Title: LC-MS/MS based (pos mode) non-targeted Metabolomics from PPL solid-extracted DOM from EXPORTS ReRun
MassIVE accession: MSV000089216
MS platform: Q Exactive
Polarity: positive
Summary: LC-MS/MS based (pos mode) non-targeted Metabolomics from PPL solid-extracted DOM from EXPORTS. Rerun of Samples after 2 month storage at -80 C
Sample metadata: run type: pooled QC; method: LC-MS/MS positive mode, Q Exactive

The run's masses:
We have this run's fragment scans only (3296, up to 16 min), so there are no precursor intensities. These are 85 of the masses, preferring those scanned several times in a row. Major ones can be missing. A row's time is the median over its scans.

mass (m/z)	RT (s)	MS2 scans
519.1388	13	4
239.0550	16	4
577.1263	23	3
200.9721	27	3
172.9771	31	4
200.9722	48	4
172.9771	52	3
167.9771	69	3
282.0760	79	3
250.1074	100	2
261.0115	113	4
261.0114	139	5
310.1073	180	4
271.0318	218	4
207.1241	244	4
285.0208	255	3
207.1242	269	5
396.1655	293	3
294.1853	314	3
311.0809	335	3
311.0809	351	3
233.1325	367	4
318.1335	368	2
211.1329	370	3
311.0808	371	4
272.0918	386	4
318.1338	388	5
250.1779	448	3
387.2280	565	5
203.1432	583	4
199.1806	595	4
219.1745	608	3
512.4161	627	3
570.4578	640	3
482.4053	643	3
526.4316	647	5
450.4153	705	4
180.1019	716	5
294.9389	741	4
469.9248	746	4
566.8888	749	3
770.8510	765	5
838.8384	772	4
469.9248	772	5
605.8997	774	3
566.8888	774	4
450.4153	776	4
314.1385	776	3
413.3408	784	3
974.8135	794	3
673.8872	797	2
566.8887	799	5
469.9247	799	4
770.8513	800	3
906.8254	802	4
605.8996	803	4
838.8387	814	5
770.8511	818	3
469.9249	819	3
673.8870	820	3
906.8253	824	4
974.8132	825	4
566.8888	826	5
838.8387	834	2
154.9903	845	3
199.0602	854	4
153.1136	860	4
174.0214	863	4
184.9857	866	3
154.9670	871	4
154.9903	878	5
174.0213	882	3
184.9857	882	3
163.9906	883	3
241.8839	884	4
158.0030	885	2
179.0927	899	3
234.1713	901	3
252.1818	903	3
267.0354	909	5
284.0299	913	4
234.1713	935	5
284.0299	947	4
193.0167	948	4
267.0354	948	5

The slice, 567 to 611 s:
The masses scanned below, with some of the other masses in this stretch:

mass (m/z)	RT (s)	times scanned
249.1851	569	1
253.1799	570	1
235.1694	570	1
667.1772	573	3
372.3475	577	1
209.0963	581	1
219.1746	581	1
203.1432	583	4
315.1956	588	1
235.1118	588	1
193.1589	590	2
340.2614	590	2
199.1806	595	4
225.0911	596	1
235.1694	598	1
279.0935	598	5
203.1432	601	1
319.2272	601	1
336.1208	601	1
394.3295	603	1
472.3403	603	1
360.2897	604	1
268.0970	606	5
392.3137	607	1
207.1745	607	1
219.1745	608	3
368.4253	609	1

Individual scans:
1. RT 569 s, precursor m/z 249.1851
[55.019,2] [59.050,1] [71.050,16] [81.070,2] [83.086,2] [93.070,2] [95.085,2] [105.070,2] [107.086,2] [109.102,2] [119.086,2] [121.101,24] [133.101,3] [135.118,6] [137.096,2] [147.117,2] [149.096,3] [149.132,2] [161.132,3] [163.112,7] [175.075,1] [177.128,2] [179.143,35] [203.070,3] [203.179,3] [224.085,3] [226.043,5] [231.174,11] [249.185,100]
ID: The ion is C16H25O2+.
Peak assignments:
  249.185 precursor
  231.174 C16H23O+ (H2O lost)
  203.179 C15H23+ (CH2O2 lost)
  179.143 C12H19O+ (C4H6O lost)
  177.128 C12H17O+ (C4H8O lost)
  163.112 C11H15O+ (C5H10O lost)
  161.132 C12H17+ (C4H8O2 lost)
  149.132 C11H17+ (C5H8O2 lost)
  149.096 C10H13O+ (C6H12O lost)
  147.117 C11H15+ (C5H10O2 lost)
  137.096 C9H13O+ (C7H12O lost)
  135.118 C10H15+ (C6H10O2 lost)
  133.101 C10H13+ (C6H12O2 lost)
  121.101 C9H13+ (C7H12O2 lost)
  119.086 C9H11+ (C7H14O2 lost)
  109.102 C8H13+ (C8H12O2 lost)
  107.086 C8H11+ (C8H14O2 lost)
  105.070 C8H9+ (C8H16O2 lost)
  95.085 C7H11+ (C9H14O2 lost)
  93.070 C7H9+ (C9H16O2 lost)
  83.086 C6H11+ (C10H14O2 lost)
  81.070 C6H9+ (C10H16O2 lost)
  71.050 C4H7O+ (C12H18O lost)
  59.050 C3H7O+ (C13H18O lost)
  55.019 C3H3O+ (C13H22O lost)

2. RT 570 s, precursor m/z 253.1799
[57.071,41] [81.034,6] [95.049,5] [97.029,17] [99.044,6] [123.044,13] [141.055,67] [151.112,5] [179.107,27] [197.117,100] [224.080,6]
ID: Likely formula C15H24O3 ([M+H]+, ion C15H25O3+).
Peak assignments:
  197.117 C11H17O3+ (C4H8 lost)
  179.107 C11H15O2+ (C4H10O lost)
  151.112 C10H15O+ (C5H10O2 lost)
  141.055 C7H9O3+ (C8H16 lost)
  123.044 C7H7O2+ (C8H18O lost)
  99.044 C5H7O2+ (C10H18O lost)
  97.029 C5H5O2+ (C10H20O lost)
  95.049 C6H7O+ (C9H18O2 lost)
  81.034 C5H5O+ (C10H20O2 lost)
  57.071 C4H9+ (C11H16O3 lost)
Possible structures for C15H24O3 [M+H]+ (probability):
  0.09 5,7-ditert-butyl-8-oxabicyclo[3.2.1]octane-3,6-dione, CC(C)(C)C1C(=O)C2(C(C)(C)C)CC(=O)CC1O2
  0.04 CC(C)(C)CC(=O)C=CC=CC(=O)OC(C)(C)C (in silico)
  0.87 other

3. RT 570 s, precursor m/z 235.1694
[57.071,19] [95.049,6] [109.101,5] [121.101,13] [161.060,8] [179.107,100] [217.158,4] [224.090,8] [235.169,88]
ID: The ion is C15H23O2+.
Peak assignments:
  235.169 precursor
  179.107 C11H15O2+ (C4H8 lost)
  121.101 C9H13+ (C6H10O2 lost)
  109.101 C8H13+ (C7H10O2 lost)
  95.049 C6H7O+ (C9H16O lost)
  57.071 C4H9+ (C11H14O2 lost)

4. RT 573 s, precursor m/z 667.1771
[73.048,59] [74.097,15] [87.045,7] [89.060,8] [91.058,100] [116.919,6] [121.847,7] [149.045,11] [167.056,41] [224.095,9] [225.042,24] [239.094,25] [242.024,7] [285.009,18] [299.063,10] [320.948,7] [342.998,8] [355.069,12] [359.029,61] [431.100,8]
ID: Likely siloxane background ion.

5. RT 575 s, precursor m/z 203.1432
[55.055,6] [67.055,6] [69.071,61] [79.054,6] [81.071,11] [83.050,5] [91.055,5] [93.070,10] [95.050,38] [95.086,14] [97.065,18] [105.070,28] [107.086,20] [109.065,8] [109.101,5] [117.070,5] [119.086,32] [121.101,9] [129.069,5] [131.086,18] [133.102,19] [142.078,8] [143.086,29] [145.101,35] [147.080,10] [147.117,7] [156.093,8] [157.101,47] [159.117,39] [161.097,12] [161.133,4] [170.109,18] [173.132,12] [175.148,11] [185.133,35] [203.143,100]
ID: The ion is C14H19O+.
Peak assignments:
  203.143 precursor
  185.133 C14H17+ (H2O lost)
  175.148 C13H19+ (CO lost)
  173.132 C13H17+ (CH2O lost)
  161.133 C12H17+ (C2H2O lost)
  161.097 C11H13O+ (C3H6 lost)
  159.117 C12H15+ (C2H4O lost)
  157.101 C12H13+ (C2H6O lost)
  156.093 C12H12+•
  147.117 C11H15+ (C3H4O lost)
  145.101 C11H13+ (C3H6O lost)
  143.086 C11H11+ (C3H8O lost)
  142.078 C11H10+•
  133.102 C10H13+ (C4H6O lost)
  131.086 C10H11+ (C4H8O lost)
  121.101 C9H13+ (C5H6O lost)
  119.086 C9H11+ (C5H8O lost)
  117.070 C9H9+ (C5H10O lost)
  109.101 C8H13+ (C6H6O lost)
  109.065 C7H9O+ (C7H10 lost)
  107.086 C8H11+ (C6H8O lost)
  105.070 C8H9+ (C6H10O lost)
  97.065 C6H9O+ (C8H10 lost)
  95.086 C7H11+ (C7H8O lost)
  95.050 C6H7O+ (C8H12 lost)
  93.070 C7H9+ (C7H10O lost)
  91.055 C7H7+ (C7H12O lost)
  83.050 C5H7O+ (C9H12 lost)
  81.071 C6H9+ (C8H10O lost)
  79.054 C6H7+ (C8H12O lost)
  69.071 C5H9+ (C9H10O lost)
  67.055 C5H7+ (C9H12O lost)
  55.055 C4H7+ (C10H12O lost)

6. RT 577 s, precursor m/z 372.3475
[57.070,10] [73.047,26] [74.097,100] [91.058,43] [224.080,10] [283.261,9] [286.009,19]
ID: The ion is C22H46NO3+.
Peak assignments:
  74.097 C4H12N+
  57.070 C4H9+

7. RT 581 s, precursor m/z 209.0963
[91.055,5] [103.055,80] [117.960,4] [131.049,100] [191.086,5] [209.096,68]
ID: Likely formula C15H12O ([M+H]+, ion C15H13O+).
Peak assignments:
  209.096 precursor
  191.086 C15H11+ (H2O lost)
  131.049 C9H7O+ (C6H6 lost)
  103.055 C8H7+ (C7H6O lost)
  91.055 C7H7+ (C8H6O lost)
Possible structures for C15H12O [M+H]+ (probability):
  0.09 Chalcone, O=C(C=Cc1ccccc1)c1ccccc1
  0.08 3,3-diphenylprop-1-en-1-one, O=C=CC(c1ccccc1)c1ccccc1
  0.83 other

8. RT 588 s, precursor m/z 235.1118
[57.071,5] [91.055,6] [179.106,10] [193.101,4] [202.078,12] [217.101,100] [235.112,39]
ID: The ion is C17H15O+.
Peak assignments:
  235.112 precursor
  217.101 C17H13+ (H2O lost)
  202.078 C16H10+•
  193.101 C15H13+ (C2H2O lost)
  91.055 C7H7+ (C10H8O lost)

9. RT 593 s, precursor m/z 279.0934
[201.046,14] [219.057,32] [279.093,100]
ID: Tentative composition C18H16OP+.

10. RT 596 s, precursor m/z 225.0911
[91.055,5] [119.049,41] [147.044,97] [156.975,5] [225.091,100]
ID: Tentatively 4-Hydroxychalcone, O=C(C=Cc1ccc(O)cc1)c1ccccc1 or a related isomer (C15H12O2, [M+H]+).
Peak assignments:
  225.091 precursor
  147.044 C9H7O2+ (C6H6 lost)
  119.049 C8H7O+ (C7H6O lost)
  91.055 C7H7+ (C8H6O2 lost)
Possible structures for C15H12O2 [M+H]+ (probability):
  0.11 4-Hydroxychalcone, O=C(C=Cc1ccc(O)cc1)c1ccccc1
  0.04 3-methyl-3-phenyl-1-benzofuran-2-one, CC1(c2ccccc2)C(=O)Oc2ccccc21
  0.03 3-(3-hydroxyphenyl)-1-phenylprop-2-en-1-one, O=C(C=Cc1cccc(O)c1)c1ccccc1
  0.82 other

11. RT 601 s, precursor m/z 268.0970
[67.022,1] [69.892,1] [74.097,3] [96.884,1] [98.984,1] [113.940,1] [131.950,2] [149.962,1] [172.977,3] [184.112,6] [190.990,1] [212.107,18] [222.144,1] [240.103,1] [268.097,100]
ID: Tentative composition C16H14NO3+. A better scan would help confirm this.
Peak assignments:
  268.097 precursor
  240.103 C15H14NO2+ (CO lost)
  212.107 C14H14NO+ (C2O2 lost)
  184.112 C13H14N+ (C3O3 lost)

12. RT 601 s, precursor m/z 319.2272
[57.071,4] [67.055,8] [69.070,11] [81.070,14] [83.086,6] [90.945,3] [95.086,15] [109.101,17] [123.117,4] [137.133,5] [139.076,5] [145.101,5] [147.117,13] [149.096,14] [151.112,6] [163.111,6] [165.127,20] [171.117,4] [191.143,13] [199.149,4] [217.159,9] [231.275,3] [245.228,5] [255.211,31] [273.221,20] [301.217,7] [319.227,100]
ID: Likely formula C20H30O3 ([M+H]+, ion C20H31O3+).
Peak assignments:
  319.227 precursor
  301.217 C20H29O2+ (H2O lost)
  255.211 C19H27+ (CH2O2 + H2O lost)
  245.228 C18H29+ (C2H2O3 lost)
  217.159 C15H21O+ (C5H10O2 lost)
  199.149 C15H19+ (C5H12O3 lost)
  171.117 C13H15+ (C7H16O3 lost)
  165.127 C11H17O+ (C9H14O2 lost)
  151.112 C10H15O+ (C10H16O2 lost)
  149.096 C10H13O+ (C10H18O2 lost)
  147.117 C11H15+ (C9H16O3 lost)
  139.076 C8H11O2+ (C12H20O lost)
  137.133 C10H17+ (C10H14O3 lost)
  123.117 C9H15+ (C11H16O3 lost)
  109.101 C8H13+
  95.086 C7H11+
  83.086 C6H11+
  81.070 C6H9+
  69.070 C5H9+
  67.055 C5H7+
  57.071 C4H9+

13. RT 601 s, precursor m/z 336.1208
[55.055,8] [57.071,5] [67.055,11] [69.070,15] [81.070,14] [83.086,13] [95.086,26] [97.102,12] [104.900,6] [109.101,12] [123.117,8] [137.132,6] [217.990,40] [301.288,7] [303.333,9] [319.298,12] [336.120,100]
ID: Unassigned.

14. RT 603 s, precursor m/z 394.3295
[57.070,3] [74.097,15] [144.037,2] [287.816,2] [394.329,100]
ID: The ion is C22H45NNaO3+. This ion alone may not settle the call.
Peak assignments:
  394.329 precursor
  74.097 C4H12N+
  57.070 C4H9+

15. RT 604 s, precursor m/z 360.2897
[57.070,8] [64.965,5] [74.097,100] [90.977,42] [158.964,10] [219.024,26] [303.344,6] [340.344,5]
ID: Unknown.

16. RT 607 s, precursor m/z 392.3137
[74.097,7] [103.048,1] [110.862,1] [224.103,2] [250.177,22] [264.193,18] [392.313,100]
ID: The ion is C22H43NNaO3+. This ion alone may not settle the call.
Peak assignments:
  392.313 precursor
  264.193 C14H27NNaO2+ (C8H16O lost)
  74.097 C4H12N+

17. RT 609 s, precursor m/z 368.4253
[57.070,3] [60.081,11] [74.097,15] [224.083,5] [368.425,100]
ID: The ion is C25H54N+. Likely class: Organonitrogen compounds.
Peak assignments:
  368.425 precursor
  74.097 C4H12N+
  60.081 C3H10N+
  57.070 C4H9+
Possible structures for C25H54N [M]+ (probability):
  0.14 docosyl(trimethyl)azanium, CCCCCCCCCCCCCCCCCCCCCC[N+](C)(C)C
  0.86 other

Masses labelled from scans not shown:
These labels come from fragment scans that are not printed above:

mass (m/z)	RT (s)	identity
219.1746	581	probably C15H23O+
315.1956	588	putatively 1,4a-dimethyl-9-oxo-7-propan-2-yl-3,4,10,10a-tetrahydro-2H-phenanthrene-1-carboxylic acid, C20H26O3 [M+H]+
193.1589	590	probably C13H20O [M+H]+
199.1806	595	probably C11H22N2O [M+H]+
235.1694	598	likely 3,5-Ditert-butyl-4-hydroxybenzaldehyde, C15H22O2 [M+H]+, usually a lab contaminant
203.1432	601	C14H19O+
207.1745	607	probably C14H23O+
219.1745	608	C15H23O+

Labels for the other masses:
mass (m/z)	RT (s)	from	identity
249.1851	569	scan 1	C16H25O2+
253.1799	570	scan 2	probably C15H24O3 [M+H]+
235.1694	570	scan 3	C15H23O2+
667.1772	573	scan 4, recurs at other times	probably a siloxane background ion (perhaps background, or a peak's tail)
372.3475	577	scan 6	C22H46NO3+
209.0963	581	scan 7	probably C15H12O [M+H]+
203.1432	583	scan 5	C14H19O+
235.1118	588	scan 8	C17H15O+
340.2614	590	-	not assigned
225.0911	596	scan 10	tentatively 4-Hydroxychalcone or an isomer, C15H12O2 [M+H]+
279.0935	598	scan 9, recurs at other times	tentatively C18H16OP+ (perhaps background, or a peak's tail)
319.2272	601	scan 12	probably C20H30O3 [M+H]+
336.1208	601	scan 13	not assigned
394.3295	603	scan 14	probably C22H45NNaO3+
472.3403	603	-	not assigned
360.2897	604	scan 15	not assigned
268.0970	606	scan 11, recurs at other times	tentatively C16H14NO3+ (perhaps background, or a peak's tail)
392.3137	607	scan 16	probably C22H43NNaO3+
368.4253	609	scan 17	C25H54N+